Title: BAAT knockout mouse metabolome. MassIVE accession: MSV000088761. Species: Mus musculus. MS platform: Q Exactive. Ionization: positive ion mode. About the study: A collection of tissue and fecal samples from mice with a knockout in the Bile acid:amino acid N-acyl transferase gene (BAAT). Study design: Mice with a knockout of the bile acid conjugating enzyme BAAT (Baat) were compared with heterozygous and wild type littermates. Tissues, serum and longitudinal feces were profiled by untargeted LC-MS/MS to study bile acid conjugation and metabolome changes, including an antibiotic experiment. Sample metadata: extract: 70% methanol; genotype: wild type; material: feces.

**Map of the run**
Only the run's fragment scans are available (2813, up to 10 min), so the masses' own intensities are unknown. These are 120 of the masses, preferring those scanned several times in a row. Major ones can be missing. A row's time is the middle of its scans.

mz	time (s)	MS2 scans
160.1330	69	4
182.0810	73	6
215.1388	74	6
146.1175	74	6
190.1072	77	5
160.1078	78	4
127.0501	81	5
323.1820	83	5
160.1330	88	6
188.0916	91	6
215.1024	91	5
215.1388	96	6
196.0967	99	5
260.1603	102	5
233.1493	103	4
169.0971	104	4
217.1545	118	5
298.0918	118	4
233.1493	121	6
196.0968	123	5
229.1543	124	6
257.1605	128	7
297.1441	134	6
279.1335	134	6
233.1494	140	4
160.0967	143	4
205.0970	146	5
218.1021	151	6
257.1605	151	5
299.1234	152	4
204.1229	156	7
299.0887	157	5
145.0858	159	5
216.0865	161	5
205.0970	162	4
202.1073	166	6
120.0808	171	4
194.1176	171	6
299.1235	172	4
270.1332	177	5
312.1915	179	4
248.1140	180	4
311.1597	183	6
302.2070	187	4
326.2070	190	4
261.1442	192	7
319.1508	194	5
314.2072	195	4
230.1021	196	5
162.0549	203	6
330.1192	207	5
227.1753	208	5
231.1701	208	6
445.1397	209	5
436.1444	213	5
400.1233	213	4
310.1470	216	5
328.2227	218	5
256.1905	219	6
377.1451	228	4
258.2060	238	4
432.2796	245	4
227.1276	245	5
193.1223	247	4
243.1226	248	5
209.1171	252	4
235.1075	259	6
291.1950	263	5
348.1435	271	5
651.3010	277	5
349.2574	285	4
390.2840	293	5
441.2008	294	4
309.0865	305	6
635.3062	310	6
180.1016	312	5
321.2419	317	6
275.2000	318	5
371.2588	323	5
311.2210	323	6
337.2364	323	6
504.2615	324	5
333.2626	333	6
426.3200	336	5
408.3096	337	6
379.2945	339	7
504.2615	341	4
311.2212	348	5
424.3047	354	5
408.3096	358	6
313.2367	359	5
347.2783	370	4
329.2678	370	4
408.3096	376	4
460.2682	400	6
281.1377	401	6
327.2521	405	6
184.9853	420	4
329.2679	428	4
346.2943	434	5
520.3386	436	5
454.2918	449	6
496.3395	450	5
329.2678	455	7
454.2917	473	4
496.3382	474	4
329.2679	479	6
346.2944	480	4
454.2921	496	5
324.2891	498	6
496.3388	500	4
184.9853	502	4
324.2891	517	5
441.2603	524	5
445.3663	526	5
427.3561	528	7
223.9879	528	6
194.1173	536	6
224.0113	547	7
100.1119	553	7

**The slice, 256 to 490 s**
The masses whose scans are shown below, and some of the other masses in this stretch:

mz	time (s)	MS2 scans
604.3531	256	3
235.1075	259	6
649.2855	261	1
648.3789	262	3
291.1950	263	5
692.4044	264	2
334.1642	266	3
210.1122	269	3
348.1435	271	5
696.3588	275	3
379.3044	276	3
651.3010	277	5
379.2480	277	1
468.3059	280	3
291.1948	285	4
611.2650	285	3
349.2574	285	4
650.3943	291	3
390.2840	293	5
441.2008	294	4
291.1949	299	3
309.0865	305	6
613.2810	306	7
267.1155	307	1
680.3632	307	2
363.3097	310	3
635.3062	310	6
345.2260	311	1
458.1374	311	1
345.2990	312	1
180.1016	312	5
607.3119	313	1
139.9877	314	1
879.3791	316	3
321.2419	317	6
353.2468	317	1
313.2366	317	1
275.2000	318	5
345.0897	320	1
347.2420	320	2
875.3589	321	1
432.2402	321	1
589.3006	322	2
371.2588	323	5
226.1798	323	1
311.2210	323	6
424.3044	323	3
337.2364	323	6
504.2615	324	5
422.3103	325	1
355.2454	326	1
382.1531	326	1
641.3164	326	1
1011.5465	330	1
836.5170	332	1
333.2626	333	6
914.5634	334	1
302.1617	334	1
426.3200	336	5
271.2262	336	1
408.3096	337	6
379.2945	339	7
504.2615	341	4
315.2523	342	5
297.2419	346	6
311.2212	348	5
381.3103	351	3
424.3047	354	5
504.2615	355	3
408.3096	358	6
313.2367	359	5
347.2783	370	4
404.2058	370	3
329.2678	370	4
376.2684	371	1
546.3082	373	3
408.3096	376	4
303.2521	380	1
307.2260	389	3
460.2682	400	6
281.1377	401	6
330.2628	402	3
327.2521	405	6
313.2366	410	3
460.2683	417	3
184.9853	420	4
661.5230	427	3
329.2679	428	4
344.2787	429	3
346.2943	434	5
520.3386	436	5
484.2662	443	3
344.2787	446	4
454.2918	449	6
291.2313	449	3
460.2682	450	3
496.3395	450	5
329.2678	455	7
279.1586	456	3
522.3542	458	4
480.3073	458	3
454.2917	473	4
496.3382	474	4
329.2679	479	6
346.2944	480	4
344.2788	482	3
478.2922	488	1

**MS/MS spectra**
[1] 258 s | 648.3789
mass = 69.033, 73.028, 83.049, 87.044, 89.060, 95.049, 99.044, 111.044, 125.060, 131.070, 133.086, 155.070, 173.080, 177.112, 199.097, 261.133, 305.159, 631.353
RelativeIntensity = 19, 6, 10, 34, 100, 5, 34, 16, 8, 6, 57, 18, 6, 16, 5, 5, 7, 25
C28H58NO15+; most likely C28H54O15 as [M+NH4]+. No structure assigned.
Structure candidates for C28H54O15 [M+NH4]+, most likely first: OCCOCCOCCOCCOCCOCCOC1COC2C(OCCOCCOCCOCCOCCO)COC12 (in silico) 0.14 | not listed 0.86
Peaks: 631.353 = C28H55O15+ | 305.159 = C14H25O7+ | 261.133 = C12H21O6+ | 199.097 = C10H15O4+ | 177.112 = C8H17O4+ | 173.080 = C8H13O4+ | 155.070 = C8H11O3+ | 133.086 = C6H13O3+ | 131.070 = C6H11O3+ | 125.060 = C7H9O2+ | 111.044 = C6H7O2+ | 99.044 = C5H7O2+ | 95.049 = C6H7O+ | 89.060 = C4H9O2+ | 87.044 = C4H7O2+ | 83.049 = C5H7O+ | 73.028 = C3H5O2+ | 69.033 = C4H5O+

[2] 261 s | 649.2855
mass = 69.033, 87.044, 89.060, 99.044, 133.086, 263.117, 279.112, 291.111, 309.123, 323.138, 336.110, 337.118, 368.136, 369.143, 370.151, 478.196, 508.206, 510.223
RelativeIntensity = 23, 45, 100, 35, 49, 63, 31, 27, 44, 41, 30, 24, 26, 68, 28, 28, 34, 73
Ion formula C34H41N4O9+; adduct and structure open. Another ion of the same compound would help confirm this.
Peaks: 510.223 = C27H32N3O7+ | 508.206 = C27H30N3O7+ | 478.196 = C26H28N3O6+ | 370.151 = C20H22N2O5+• | 369.143 = C20H21N2O5+ | 368.136 = C20H20N2O5+• | 337.118 = C19H17N2O4+ | 336.110 = C19H16N2O4+• | 323.138 = C19H19N2O3+ | 309.123 = C18H17N2O3+ | 291.111 = C18H15N2O2+ | 279.112 = C17H15N2O2+ | 263.117 = C17H15N2O+ | 99.044 = C5H7O2+ | 87.044 = C4H7O2+ | 69.033 = C4H5O+

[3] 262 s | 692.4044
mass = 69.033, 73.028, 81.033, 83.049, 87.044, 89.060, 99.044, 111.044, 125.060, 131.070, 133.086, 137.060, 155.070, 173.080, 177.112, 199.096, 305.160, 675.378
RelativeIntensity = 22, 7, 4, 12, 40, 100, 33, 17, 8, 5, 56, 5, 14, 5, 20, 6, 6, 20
C30H62NO16+; most likely C30H58O16 as [M+NH4]+. No structure assigned.
Peaks: 675.378 = C30H59O16+ | 305.160 = C14H25O7+ | 199.096 = C10H15O4+ | 177.112 = C8H17O4+ | 173.080 = C8H13O4+ | 155.070 = C8H11O3+ | 137.060 = C8H9O2+ | 133.086 = C6H13O3+ | 131.070 = C6H11O3+ | 125.060 = C7H9O2+ | 111.044 = C6H7O2+ | 99.044 = C5H7O2+ | 89.060 = C4H9O2+ | 87.044 = C4H7O2+ | 83.049 = C5H7O+ | 81.033 = C5H5O+ | 73.028 = C3H5O2+ | 69.033 = C4H5O+

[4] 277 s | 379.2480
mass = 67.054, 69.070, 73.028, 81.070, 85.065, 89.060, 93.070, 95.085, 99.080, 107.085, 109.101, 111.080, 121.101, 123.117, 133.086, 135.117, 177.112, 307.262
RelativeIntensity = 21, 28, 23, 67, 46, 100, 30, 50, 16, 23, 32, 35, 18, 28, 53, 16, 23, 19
Ion formula probably C22H35O5+.
Peaks: 307.262 = C20H35O2+ | 135.117 = C10H15+ | 123.117 = C9H15+ | 121.101 = C9H13+ | 111.080 = C7H11O+ | 109.101 = C8H13+ | 107.085 = C8H11+ | 99.080 = C6H11O+ | 95.085 = C7H11+ | 93.070 = C7H9+ | 85.065 = C5H9O+ | 81.070 = C6H9+ | 73.028 = C3H5O2+ | 69.070 = C5H9+ | 67.054 = C5H7+

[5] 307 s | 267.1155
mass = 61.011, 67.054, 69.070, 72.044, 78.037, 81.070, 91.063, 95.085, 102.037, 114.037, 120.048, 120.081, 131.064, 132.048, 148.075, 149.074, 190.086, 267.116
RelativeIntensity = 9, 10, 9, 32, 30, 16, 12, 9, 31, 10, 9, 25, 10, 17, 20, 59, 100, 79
[M+H]+ of C13H18N2O2S, probably 3-[(2-phenylacetyl)amino]-N-(2-sulfanylethyl)propanamide, O=C(CCNC(=O)Cc1ccccc1)NCCS.
Structure candidates for C13H18N2O2S [M+H]+, most likely first: 3-[(2-phenylacetyl)amino]-N-(2-sulfanylethyl)propanamide, O=C(CCNC(=O)Cc1ccccc1)NCCS 0.71 | not listed 0.29
Peaks: 267.116 = C13H19N2O2S+ precursor | 190.086 = C11H12NO2+ | 149.074 = C5H13N2OS+ | 148.075 = C9H10NO+ | 132.048 = C5H10NOS+ | 131.064 = C5H11N2S+ | 120.081 = C8H10N+ | 120.048 = C4H10NOS+ | 114.037 = C5H8NS+ | 102.037 = C4H8NS+ | 95.085 = C7H11+ | 81.070 = C6H9+ | 78.037 = C2H8NS+ | 72.044 = C3H6NO+ | 69.070 = C5H9+ | 67.054 = C5H7+ | 61.011 = C2H5S+

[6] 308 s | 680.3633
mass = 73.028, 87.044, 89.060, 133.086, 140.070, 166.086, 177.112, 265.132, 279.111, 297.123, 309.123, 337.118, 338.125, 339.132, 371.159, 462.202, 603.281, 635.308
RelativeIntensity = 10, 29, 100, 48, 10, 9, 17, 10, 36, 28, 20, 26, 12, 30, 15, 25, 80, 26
Ion formula probably C31H50N7O10+. This spectrum alone may not be enough to confirm it.
Peaks: 371.159 = C20H23N2O5+ | 337.118 = C19H17N2O4+ | 309.123 = C18H17N2O3+ | 297.123 = C17H17N2O3+ | 279.111 = C17H15N2O2+ | 177.112 = C8H17O4+ | 166.086 = C9H12NO2+ | 140.070 = C7H10NO2+ | 133.086 = C6H13O3+ | 89.060 = C4H9O2+ | 87.044 = C4H7O2+ | 73.028 = C3H5O2+

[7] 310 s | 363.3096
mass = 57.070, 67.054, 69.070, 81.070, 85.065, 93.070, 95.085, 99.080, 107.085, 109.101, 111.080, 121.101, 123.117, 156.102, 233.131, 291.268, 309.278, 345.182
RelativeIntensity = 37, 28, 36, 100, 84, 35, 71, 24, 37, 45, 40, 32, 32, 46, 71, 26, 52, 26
Ion formula probably C20H43O5+.
Peaks: 309.278 = C20H37O2+ | 291.268 = C20H35O+ | 123.117 = C9H15+ | 121.101 = C9H13+ | 111.080 = C7H11O+ | 109.101 = C8H13+ | 107.085 = C8H11+ | 99.080 = C6H11O+ | 95.085 = C7H11+ | 93.070 = C7H9+ | 85.065 = C5H9O+ | 81.070 = C6H9+ | 69.070 = C5H9+ | 67.054 = C5H7+ | 57.070 = C4H9+

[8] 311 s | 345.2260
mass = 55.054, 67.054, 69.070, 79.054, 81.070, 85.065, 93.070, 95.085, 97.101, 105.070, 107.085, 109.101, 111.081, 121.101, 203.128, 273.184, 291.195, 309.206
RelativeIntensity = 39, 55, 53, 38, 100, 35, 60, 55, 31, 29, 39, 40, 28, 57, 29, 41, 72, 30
Losses from the precursor: 2 H2O to 309.206, 3 H2O to 291.195. Fragments with one fitting formula: 121.101 C9H13+, 111.081 C7H11O+, 109.101 C8H13+, 107.085 C8H11+, 105.070 C8H9+, 97.101 C7H13+, 95.085 C7H11+, 93.070 C7H9+, 85.065 C5H9O+, 81.070 C6H9+, 79.054 C6H7+, 69.070 C5H9+, 67.054 C5H7+, 55.054 C4H7+.

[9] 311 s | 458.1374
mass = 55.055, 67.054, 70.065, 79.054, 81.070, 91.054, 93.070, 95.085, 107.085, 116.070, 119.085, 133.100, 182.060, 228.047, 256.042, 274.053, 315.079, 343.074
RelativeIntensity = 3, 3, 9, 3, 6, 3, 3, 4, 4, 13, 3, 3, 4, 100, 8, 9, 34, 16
Ion formula probably C22H24N3O6S+.
Structure candidates for C22H23N3O6S [M+H]+, most likely first: O=C(NC(CO)C(=O)N1CCCC1C(=O)O)C1CSC(c2ccc3ccccc3c2O)=N1 (in silico) 0.16 | not listed 0.84
Peaks: 343.074 = C17H15N2O4S+ | 315.079 = C16H15N2O3S+ | 274.053 = C14H12NO3S+ | 256.042 = C14H10NO2S+ | 228.047 = C13H10NOS+ | 182.060 = C12H8NO+ | 116.070 = C5H10NO2+ | 81.070 = C6H9+ | 70.065 = C4H8N+

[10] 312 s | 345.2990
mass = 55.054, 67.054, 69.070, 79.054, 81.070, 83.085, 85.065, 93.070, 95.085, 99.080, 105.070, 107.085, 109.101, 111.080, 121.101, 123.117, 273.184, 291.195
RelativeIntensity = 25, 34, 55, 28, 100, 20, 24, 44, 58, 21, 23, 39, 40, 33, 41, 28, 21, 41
Fragments with one fitting formula: 123.117 C9H15+, 121.101 C9H13+, 111.080 C7H11O+, 109.101 C8H13+, 107.085 C8H11+, 105.070 C8H9+, 99.080 C6H11O+, 95.085 C7H11+, 93.070 C7H9+, 85.065 C5H9O+, 83.085 C6H11+, 81.070 C6H9+, 79.054 C6H7+, 69.070 C5H9+, 67.054 C5H7+, 55.054 C4H7+.

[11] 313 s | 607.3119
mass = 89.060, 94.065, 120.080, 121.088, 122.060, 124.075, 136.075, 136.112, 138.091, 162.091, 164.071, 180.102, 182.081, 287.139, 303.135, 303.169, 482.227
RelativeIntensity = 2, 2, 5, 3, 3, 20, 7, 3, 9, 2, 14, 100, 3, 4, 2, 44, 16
C33H43N4O7+; most likely C33H42N4O7 as [M+H]+. No structure assigned. Likely class: Tetrapyrroles and derivatives.
Peaks: 482.227 = C26H32N3O6+ | 303.169 = C17H23N2O3+ | 287.139 = C16H19N2O3+ | 180.102 = C10H14NO2+ | 164.071 = C9H10NO2+ | 138.091 = C8H12NO+ | 136.075 = C8H10NO+ | 124.075 = C7H10NO+ | 120.080 = C8H10N+

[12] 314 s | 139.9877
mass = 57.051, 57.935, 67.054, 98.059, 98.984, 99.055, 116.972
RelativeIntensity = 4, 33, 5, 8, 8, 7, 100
Likely inorganic or metal-containing ion. This scan alone may not settle the call.

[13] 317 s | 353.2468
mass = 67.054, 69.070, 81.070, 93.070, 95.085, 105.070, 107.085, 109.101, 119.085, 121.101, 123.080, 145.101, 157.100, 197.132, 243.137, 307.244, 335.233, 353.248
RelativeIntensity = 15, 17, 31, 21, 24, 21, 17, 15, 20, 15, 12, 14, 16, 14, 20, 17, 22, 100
Ion formula probably C24H33O2+. Possibly formed in the source.
Peaks: 353.248 = C24H33O2+ precursor | 243.137 = C16H19O2+ | 197.132 = C15H17+ | 157.100 = C12H13+ | 145.101 = C11H13+ | 123.080 = C8H11O+ | 121.101 = C9H13+ | 119.085 = C9H11+ | 109.101 = C8H13+ | 107.085 = C8H11+ | 105.070 = C8H9+ | 95.085 = C7H11+ | 93.070 = C7H9+ | 81.070 = C6H9+ | 69.070 = C5H9+ | 67.054 = C5H7+

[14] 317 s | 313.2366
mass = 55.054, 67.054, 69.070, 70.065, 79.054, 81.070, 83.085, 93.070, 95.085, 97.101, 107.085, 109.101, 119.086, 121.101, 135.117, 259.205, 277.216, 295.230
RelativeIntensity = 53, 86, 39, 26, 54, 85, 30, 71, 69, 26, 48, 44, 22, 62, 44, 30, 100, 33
Losses from the precursor: 2 H2O to 277.216, 3 H2O to 259.205. Fragments with one fitting formula: 135.117 C10H15+, 121.101 C9H13+, 109.101 C8H13+, 107.085 C8H11+, 97.101 C7H13+, 95.085 C7H11+, 93.070 C7H9+, 83.085 C6H11+, 81.070 C6H9+, 79.054 C6H7+, 70.065 C4H8N+, 69.070 C5H9+, 67.054 C5H7+, 55.054 C4H7+. Possible markers: 70.065 (proline immonium).

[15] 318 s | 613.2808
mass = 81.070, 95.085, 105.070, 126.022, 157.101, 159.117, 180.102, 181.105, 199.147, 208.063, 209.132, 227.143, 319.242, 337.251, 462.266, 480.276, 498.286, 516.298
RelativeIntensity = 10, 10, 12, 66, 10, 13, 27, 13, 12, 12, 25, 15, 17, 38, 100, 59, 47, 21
Ion formula C26H49N2O10S2+; adduct and structure open. Likely class: Steroids and steroid derivatives.
Peaks: 516.298 = C26H46NO7S+ | 227.143 = C16H19O+ | 208.063 = C7H14NO4S+ | 199.147 = C15H19+ | 180.102 = C10H14NO2+ | 159.117 = C12H15+ | 157.101 = C12H13+ | 126.022 = C2H8NO3S+ | 105.070 = C8H9+ | 95.085 = C7H11+ | 81.070 = C6H9+

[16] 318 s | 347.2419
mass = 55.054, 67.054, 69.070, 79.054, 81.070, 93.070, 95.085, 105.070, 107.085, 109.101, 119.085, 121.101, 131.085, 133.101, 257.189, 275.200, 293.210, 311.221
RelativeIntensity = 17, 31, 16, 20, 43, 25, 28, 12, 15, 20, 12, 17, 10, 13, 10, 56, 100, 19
C18H35O6+; most likely C18H34O6 as [M+H]+. No structure assigned. Likely class: Fatty Acyls.
Peaks: 311.221 = C18H31O4+ | 293.210 = C18H29O3+ | 275.200 = C18H27O2+ | 257.189 = C18H25O+ | 133.101 = C10H13+ | 131.085 = C10H11+ | 121.101 = C9H13+ | 119.085 = C9H11+ | 109.101 = C8H13+ | 107.085 = C8H11+ | 105.070 = C8H9+ | 95.085 = C7H11+ | 93.070 = C7H9+ | 81.070 = C6H9+ | 79.054 = C6H7+ | 69.070 = C5H9+ | 67.054 = C5H7+ | 55.054 = C4H7+

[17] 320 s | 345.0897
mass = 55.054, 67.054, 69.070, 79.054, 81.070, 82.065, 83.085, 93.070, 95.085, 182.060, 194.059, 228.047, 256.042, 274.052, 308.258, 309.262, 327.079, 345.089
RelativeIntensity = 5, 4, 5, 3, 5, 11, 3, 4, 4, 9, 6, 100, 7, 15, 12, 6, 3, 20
C17H17N2O4S+; most likely C17H16N2O4S as [M+H]+. No structure assigned.
Peaks: 345.089 = C17H17N2O4S+ precursor | 274.052 = C14H12NO3S+ | 256.042 = C14H10NO2S+ | 228.047 = C13H10NOS+ | 194.059 = C13H8NO+ | 182.060 = C12H8NO+ | 95.085 = C7H11+ | 82.065 = C5H8N+ | 81.070 = C6H9+ | 69.070 = C5H9+ | 67.054 = C5H7+ | 55.054 = C4H7+

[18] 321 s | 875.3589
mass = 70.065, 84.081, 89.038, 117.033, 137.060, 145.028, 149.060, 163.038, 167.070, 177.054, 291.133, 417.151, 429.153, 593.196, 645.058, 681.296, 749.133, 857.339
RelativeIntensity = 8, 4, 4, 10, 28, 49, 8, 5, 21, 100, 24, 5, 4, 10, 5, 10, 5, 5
Fragments with one fitting formula: 167.070 C9H11O3+, 137.060 C8H9O2+, 70.065 C4H8N+.

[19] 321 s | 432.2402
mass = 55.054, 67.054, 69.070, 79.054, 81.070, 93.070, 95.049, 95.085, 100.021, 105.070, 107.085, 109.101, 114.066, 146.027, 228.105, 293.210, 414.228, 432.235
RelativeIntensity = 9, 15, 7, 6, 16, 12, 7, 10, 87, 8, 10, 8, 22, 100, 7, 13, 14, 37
Ion formula probably C21H38NO6S+. This scan alone may not settle the call.
Peaks: 293.210 = C18H29O3+ | 228.105 = C11H18NO2S+ | 146.027 = C5H8NO2S+ | 109.101 = C8H13+ | 107.085 = C8H11+ | 105.070 = C8H9+ | 100.021 = C4H6NS+ | 95.085 = C7H11+ | 95.049 = C6H7O+ | 93.070 = C7H9+ | 81.070 = C6H9+ | 79.054 = C6H7+ | 69.070 = C5H9+ | 67.054 = C5H7+ | 55.054 = C4H7+

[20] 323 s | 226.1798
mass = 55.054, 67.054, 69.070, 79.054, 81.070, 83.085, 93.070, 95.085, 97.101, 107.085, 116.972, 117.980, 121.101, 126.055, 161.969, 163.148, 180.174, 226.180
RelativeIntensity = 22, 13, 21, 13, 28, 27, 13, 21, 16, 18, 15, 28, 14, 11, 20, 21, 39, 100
Ion formula probably C13H24NO2+.
Structure candidates for C13H25NO3 [M+H-H2O]+, most likely first: 13-amino-13-oxotridecanoic acid, NC(=O)CCCCCCCCCCCC(=O)O (in silico) 0.11 | not listed 0.89
Peaks: 226.180 = C13H24NO2+ precursor | 180.174 = C12H22N+ | 163.148 = C12H19+ | 126.055 = C6H8NO2+ | 121.101 = C9H13+ | 107.085 = C8H11+ | 97.101 = C7H13+ | 95.085 = C7H11+ | 93.070 = C7H9+ | 83.085 = C6H11+ | 81.070 = C6H9+ | 79.054 = C6H7+ | 69.070 = C5H9+ | 67.054 = C5H7+ | 55.054 = C4H7+

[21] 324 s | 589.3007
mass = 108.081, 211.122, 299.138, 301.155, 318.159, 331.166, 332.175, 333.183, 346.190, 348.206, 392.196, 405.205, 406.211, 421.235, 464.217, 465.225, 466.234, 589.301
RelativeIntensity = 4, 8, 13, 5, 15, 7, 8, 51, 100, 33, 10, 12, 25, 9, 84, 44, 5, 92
C33H41N4O6+; most likely C33H40N4O6 as [M+H]+. No structure assigned. Likely class: Tetrapyrroles and derivatives.
Structure candidates for C33H40N4O6 [M+H]+, most likely first: CC=C1C(=CC2=NC(=Cc3[nH]c(CC4NC(=O)C(CC)=C4C)c(C)c3CCC(=O)O)C(CCC(=O)O)=C2C)NC(=O)C1C (in silico) 0.10 | not listed 0.90
Peaks: 589.301 = C33H41N4O6+ precursor | 464.217 = C26H30N3O5+ | 406.211 = C24H28N3O3+ | 405.205 = C26H29O4+ | 392.196 = C23H26N3O3+ | 348.206 = C22H26N3O+ | 346.190 = C22H24N3O+ | 333.183 = C21H23N3O+• | 332.175 = C21H22N3O+ | 318.159 = C20H20N3O+ | 301.155 = C17H21N2O3+ | 299.138 = C17H19N2O3+ | 211.122 = C14H15N2+ | 108.081 = C7H10N+

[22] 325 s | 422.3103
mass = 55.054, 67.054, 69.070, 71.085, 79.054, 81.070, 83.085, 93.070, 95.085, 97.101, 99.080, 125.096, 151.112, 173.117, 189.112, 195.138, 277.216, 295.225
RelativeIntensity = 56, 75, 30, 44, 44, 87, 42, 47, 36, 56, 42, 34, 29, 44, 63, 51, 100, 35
Probably MG 18:1;O3, C21H40O7, as [M+NH4]+.
Peaks: 277.216 = C18H29O2+ | 195.138 = C12H19O2+ | 189.112 = C9H17O4+ | 173.117 = C9H17O3+ | 151.112 = C10H15O+ | 125.096 = C8H13O+ | 99.080 = C6H11O+ | 97.101 = C7H13+ | 95.085 = C7H11+ | 93.070 = C7H9+ | 83.085 = C6H11+ | 81.070 = C6H9+ | 79.054 = C6H7+ | 71.085 = C5H11+ | 69.070 = C5H9+ | 67.054 = C5H7+ | 55.054 = C4H7+

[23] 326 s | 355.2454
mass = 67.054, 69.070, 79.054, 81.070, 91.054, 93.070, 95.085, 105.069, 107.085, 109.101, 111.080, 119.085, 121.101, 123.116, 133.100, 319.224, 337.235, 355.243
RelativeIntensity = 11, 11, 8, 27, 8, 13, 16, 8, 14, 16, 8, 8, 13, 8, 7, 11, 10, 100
Losses from the precursor: H2O to 337.235, 2 H2O to 319.224. Fragments with one fitting formula: 133.100 C10H13+, 123.116 C9H15+, 121.101 C9H13+, 119.085 C9H11+, 109.101 C8H13+, 107.085 C8H11+, 105.069 C8H9+, 95.085 C7H11+, 93.070 C7H9+, 91.054 C7H7+, 81.070 C6H9+, 79.054 C6H7+, 69.070 C5H9+, 67.054 C5H7+. Possible markers: 91.054 (benzyl or tropylium).

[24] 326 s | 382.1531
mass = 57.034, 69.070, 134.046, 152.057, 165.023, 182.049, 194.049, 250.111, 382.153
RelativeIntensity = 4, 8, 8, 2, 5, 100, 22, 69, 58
[M+H]+ of C16H23N5O4S, probably CSc1nc(NCC=C(C)C)c2ncn(C3OC(CO)C(O)C3O)c2n1. Likely class: Purine nucleosides.
Structure candidates for C16H23N5O4S [M+H]+, most likely first: CSc1nc(NCC=C(C)C)c2ncn(C3OC(CO)C(O)C3O)c2n1 0.78 | not listed 0.22
Peaks: 382.153 = C16H24N5O4S+ precursor | 250.111 = C11H16N5S+ | 194.049 = C7H8N5S+ | 182.049 = C6H8N5S+ | 165.023 = C6H5N4S+ | 134.046 = C5H4N5+ | 69.070 = C5H9+

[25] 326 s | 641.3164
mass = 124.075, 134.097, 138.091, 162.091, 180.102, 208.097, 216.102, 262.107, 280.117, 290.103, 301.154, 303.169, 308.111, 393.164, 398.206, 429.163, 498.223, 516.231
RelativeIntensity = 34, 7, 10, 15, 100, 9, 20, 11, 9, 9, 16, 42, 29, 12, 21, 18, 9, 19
Fragments with one fitting formula: 138.091 C8H12NO+, 134.097 C9H12N+, 124.075 C7H10NO+.

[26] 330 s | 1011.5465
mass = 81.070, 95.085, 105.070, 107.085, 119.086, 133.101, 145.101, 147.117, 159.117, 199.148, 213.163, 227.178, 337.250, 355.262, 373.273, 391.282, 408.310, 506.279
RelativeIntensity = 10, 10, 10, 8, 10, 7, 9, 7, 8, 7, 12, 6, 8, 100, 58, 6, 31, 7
Fragments with one fitting formula: 159.117 C12H15+, 147.117 C11H15+, 145.101 C11H13+, 133.101 C10H13+, 119.086 C9H11+, 107.085 C8H11+, 105.070 C8H9+, 95.085 C7H11+, 81.070 C6H9+.

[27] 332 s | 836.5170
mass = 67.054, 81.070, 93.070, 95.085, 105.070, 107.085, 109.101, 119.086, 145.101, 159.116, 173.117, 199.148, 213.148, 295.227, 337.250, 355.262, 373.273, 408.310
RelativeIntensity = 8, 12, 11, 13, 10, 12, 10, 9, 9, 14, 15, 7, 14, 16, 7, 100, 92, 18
Fragments with one fitting formula: 173.117 C9H17O3+, 159.116 C12H15+, 145.101 C11H13+, 119.086 C9H11+, 109.101 C8H13+, 107.085 C8H11+, 105.070 C8H9+, 95.085 C7H11+, 93.070 C7H9+, 81.070 C6H9+, 67.054 C5H7+.

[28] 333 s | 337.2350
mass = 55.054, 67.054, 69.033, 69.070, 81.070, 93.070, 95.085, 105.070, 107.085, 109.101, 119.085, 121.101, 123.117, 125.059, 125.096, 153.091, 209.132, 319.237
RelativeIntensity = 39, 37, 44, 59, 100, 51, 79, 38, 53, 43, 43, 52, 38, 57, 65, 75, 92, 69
Ion formula probably C18H34NaO4+. Another ion of the same compound would help confirm this.
Peaks: 153.091 = C9H13O2+ | 125.096 = C8H13O+ | 125.059 = C7H9O2+ | 123.117 = C9H15+ | 121.101 = C9H13+ | 119.085 = C9H11+ | 109.101 = C8H13+ | 107.085 = C8H11+ | 105.070 = C8H9+ | 95.085 = C7H11+ | 93.070 = C7H9+ | 81.070 = C6H9+ | 69.070 = C5H9+ | 69.033 = C4H5O+ | 67.054 = C5H7+ | 55.054 = C4H7+

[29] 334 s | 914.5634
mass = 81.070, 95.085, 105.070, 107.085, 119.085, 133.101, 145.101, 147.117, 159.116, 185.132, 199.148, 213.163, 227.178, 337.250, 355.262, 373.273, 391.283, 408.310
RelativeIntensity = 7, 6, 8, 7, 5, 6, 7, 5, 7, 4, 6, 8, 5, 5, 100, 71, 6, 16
Fragments with one fitting formula: 159.116 C12H15+, 147.117 C11H15+, 145.101 C11H13+, 133.101 C10H13+, 119.085 C9H11+, 107.085 C8H11+, 105.070 C8H9+, 95.085 C7H11+, 81.070 C6H9+.

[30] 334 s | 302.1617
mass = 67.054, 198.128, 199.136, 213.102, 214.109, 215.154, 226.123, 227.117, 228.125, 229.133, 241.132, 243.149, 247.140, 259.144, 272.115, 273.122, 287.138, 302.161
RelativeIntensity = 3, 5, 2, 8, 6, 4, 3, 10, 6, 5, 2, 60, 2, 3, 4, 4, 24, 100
Unassigned.

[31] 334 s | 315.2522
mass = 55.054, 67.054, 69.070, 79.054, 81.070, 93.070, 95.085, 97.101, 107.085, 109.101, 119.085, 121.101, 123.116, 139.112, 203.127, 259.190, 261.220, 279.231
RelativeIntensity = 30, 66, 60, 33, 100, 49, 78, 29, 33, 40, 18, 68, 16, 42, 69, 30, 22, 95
A weak lead: FA 18:1;O2, C18H34O4, [M+H]+.
Peaks: 279.231 = C18H31O2+ | 261.220 = C18H29O+ | 259.190 = C14H27O4+ | 203.127 = C10H19O4+ | 139.112 = C9H15O+ | 123.116 = C9H15+ | 121.101 = C9H13+ | 119.085 = C9H11+ | 109.101 = C8H13+ | 107.085 = C8H11+ | 97.101 = C7H13+ | 95.085 = C7H11+ | 93.070 = C7H9+ | 81.070 = C6H9+ | 79.054 = C6H7+ | 69.070 = C5H9+ | 67.054 = C5H7+ | 55.054 = C4H7+

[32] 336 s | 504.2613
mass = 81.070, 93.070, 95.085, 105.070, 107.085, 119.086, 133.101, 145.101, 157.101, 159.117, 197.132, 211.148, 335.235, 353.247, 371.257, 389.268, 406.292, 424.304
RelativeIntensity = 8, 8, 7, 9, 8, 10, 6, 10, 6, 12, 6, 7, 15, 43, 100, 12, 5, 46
Ion formula C24H42NO8S+; adduct and structure open.

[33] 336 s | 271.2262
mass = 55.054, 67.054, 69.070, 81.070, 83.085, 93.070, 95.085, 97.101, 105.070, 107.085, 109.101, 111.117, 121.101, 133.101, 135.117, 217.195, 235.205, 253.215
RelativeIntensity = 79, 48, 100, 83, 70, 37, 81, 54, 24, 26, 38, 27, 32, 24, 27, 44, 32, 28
Ion formula C16H31O3+; adduct and structure open. Likely class: Fatty Acyls.
Peaks: 253.215 = C16H29O2+ | 235.205 = C16H27O+ | 217.195 = C16H25+ | 135.117 = C10H15+ | 133.101 = C10H13+ | 121.101 = C9H13+ | 111.117 = C8H15+ | 109.101 = C8H13+ | 107.085 = C8H11+ | 105.070 = C8H9+ | 97.101 = C7H13+ | 95.085 = C7H11+ | 93.070 = C7H9+ | 83.085 = C6H11+ | 81.070 = C6H9+ | 69.070 = C5H9+ | 67.054 = C5H7+ | 55.054 = C4H7+

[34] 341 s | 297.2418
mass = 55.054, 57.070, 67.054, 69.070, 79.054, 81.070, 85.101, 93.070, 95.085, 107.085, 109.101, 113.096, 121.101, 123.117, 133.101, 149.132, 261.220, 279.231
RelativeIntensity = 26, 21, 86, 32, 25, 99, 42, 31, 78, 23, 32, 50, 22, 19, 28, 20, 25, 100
FA 18:1;O2, C18H34O4, [M+H-H2O]+ (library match). Alternative with the same formula: 8-hydroxy-8-(3-octyloxiran-2-yl)octanoic acid. Class: fatty acid.
Peaks: 279.231 = C18H31O2+ | 261.220 = C18H29O+ | 149.132 = C11H17+ | 133.101 = C10H13+ | 123.117 = C9H15+ | 121.101 = C9H13+ | 113.096 = C7H13O+ | 109.101 = C8H13+ | 107.085 = C8H11+ | 95.085 = C7H11+ | 93.070 = C7H9+ | 85.101 = C6H13+ | 81.070 = C6H9+ | 79.054 = C6H7+ | 69.070 = C5H9+ | 67.054 = C5H7+ | 57.070 = C4H9+ | 55.054 = C4H7+

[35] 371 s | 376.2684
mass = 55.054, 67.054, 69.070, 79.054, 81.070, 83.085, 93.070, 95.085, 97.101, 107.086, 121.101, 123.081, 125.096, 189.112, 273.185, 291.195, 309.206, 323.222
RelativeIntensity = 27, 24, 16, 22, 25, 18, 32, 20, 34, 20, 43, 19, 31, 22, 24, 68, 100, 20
C19H38NO6+; most likely C19H34O6 as [M+NH4]+. No structure assigned.
Peaks: 323.222 = C19H31O4+ | 309.206 = C18H29O4+ | 291.195 = C18H27O3+ | 273.185 = C18H25O2+ | 189.112 = C9H17O4+ | 125.096 = C8H13O+ | 123.081 = C8H11O+ | 121.101 = C9H13+ | 107.086 = C8H11+ | 97.101 = C7H13+ | 95.085 = C7H11+ | 93.070 = C7H9+ | 83.085 = C6H11+ | 81.070 = C6H9+ | 79.054 = C6H7+ | 69.070 = C5H9+ | 67.054 = C5H7+ | 55.054 = C4H7+

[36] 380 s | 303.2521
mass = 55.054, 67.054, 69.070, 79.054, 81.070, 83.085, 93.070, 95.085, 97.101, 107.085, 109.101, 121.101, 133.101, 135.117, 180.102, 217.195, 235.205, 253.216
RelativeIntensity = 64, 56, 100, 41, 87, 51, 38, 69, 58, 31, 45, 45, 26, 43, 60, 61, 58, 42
C17H35O4+; most likely C17H34O4 as [M+H]+. No structure assigned. Likely class: Fatty Acyls.
Structure candidates for C17H34O4 [M+H]+, most likely first: methyl 9,16-dihydroxyhexadecanoate, COC(=O)CCCCCCCC(O)CCCCCCCO 0.15 | methyl 10,16-dihydroxyhexadecanoate, COC(=O)CCCCCCCCC(O)CCCCCCO 0.10 | methyl 8,16-dihydroxyhexadecanoate, COC(=O)CCCCCCC(O)CCCCCCCCO 0.04 | not listed 0.71
Peaks: 253.216 = C16H29O2+ | 235.205 = C16H27O+ | 217.195 = C16H25+ | 135.117 = C10H15+ | 133.101 = C10H13+ | 121.101 = C9H13+ | 109.101 = C8H13+ | 107.085 = C8H11+ | 97.101 = C7H13+ | 95.085 = C7H11+ | 93.070 = C7H9+ | 83.085 = C6H11+ | 81.070 = C6H9+ | 79.054 = C6H7+ | 69.070 = C5H9+ | 67.054 = C5H7+ | 55.054 = C4H7+

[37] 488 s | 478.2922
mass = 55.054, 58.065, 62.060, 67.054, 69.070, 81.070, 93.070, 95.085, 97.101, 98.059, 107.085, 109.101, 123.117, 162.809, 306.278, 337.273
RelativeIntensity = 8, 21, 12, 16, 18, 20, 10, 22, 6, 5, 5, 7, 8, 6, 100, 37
Fragments are those of a lysophosphatidylethanolamine. Mass fits LPE 18:2, C23H44NO7P, as [M+H]+.
Peaks: 337.273 = C21H37O3+ | 306.278 = C20H36NO+ | 123.117 = C9H15+ | 109.101 = C8H13+ | 107.085 = C8H11+ | 98.059 = C5H8NO+ | 97.101 = C7H13+ | 95.085 = C7H11+ | 93.070 = C7H9+ | 81.070 = C6H9+ | 69.070 = C5H9+ | 67.054 = C5H7+ | 62.060 = C2H8NO+ | 58.065 = C3H8N+ | 55.054 = C4H7+

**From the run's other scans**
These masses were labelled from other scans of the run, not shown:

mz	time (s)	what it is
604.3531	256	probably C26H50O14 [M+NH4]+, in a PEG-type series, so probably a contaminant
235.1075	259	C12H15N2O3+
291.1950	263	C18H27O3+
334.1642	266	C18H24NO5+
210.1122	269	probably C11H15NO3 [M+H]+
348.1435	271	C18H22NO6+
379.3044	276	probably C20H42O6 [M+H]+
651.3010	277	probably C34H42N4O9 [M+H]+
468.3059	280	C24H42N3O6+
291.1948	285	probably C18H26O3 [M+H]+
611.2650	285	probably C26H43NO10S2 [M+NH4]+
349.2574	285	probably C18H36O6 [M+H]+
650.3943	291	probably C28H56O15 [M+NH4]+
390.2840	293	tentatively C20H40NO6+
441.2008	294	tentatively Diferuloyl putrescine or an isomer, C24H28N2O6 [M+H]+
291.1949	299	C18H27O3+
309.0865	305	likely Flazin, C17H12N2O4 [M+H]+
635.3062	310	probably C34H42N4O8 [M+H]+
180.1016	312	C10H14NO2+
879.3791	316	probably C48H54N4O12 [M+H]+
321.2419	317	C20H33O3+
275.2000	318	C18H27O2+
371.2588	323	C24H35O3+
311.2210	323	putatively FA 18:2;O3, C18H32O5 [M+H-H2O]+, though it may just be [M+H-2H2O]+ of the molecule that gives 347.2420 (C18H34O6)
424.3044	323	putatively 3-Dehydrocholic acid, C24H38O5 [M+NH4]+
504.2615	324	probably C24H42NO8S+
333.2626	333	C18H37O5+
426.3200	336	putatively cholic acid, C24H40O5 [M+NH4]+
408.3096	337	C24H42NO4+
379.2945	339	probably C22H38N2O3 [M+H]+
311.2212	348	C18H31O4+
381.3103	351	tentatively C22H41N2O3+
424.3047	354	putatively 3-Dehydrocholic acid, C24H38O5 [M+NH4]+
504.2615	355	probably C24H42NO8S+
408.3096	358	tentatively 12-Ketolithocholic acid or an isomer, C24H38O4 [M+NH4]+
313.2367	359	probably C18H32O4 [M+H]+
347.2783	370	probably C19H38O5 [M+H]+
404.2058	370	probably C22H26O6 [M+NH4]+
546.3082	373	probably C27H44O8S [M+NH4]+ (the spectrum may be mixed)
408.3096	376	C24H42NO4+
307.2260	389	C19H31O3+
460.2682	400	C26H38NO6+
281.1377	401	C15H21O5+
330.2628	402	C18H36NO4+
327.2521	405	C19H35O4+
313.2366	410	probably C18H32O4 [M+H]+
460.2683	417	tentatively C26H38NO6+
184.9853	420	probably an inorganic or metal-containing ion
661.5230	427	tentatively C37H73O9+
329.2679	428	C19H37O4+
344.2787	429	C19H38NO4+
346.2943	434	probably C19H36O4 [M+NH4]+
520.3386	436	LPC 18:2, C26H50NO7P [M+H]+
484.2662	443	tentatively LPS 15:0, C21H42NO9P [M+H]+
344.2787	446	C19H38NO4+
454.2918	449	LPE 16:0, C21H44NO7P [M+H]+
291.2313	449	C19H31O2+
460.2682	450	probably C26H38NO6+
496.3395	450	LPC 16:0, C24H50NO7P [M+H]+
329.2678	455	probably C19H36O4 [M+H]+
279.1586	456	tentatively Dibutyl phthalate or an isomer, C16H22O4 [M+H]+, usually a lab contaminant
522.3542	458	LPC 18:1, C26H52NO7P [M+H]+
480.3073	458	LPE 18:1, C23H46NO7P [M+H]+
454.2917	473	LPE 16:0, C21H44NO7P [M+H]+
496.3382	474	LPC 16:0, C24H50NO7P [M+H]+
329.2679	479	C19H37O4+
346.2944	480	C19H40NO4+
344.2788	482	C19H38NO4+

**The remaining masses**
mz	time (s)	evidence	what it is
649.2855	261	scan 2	probably C34H41N4O9+
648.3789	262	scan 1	probably C28H54O15 [M+NH4]+, in a PEG-type series, so probably a contaminant
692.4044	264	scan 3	probably C30H58O16 [M+NH4]+, in a PEG-type series, so probably a contaminant
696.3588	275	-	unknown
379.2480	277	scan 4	tentatively C22H35O5+
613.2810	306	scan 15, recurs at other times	C26H49N2O10S2+ (perhaps background, or a peak's tail)
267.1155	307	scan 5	likely 3-[(2-phenylacetyl)amino]-N-(2-sulfanylethyl)propanamide, C13H18N2O2S [M+H]+
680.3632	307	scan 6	tentatively C31H50N7O10+
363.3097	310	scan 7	tentatively C20H43O5+
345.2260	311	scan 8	unknown
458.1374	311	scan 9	tentatively C22H24N3O6S+
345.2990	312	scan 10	unknown
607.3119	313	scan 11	probably C33H42N4O7 [M+H]+
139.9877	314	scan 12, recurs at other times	probably an inorganic or metal-containing ion (perhaps background, or a peak's tail)
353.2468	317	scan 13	tentatively C24H33O2+
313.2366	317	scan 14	unknown
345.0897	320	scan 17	probably C17H16N2O4S [M+H]+
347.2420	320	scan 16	probably C18H34O6 [M+H]+
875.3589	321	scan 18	unknown
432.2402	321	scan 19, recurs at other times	tentatively C21H38NO6S+ (perhaps background, or a peak's tail)
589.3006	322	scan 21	probably C33H40N4O6 [M+H]+
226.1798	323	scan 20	tentatively C13H24NO2+
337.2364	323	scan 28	tentatively C18H34NaO4+
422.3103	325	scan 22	likely MG 18:1;O3, C21H40O7 [M+NH4]+
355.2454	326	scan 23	unknown
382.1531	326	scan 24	likely CSc1nc(NCC=C(C)C)c2ncn(C3OC(CO)C(O)C3O)c2n1, C16H23N5O4S [M+H]+
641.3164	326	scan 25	unknown
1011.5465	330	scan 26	unknown
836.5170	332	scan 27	unknown
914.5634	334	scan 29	unknown
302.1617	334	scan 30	unknown
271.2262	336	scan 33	C16H31O3+
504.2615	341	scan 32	probably C24H42NO8S+
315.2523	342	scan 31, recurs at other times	tentatively FA 18:1;O2, C18H34O4 [M+H]+ (perhaps background, or a peak's tail)
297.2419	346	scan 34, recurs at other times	putatively FA 18:1;O2 or an isomer, C18H34O4 [M+H-H2O]+ (perhaps background, or a peak's tail)
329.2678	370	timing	probably [M+H-H2O]+ of the molecule that gives 347.2783 (C19H38O5)
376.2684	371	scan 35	probably C19H34O6 [M+NH4]+
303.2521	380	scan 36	probably C17H34O4 [M+H]+
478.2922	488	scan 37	LPE 18:2, C23H44NO7P [M+H]+

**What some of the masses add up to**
- At 370 s, 2 masses probably come from one molecule, C19H38O5: 347.2783 [M+H]+ and 329.2678 [M+H-H2O]+.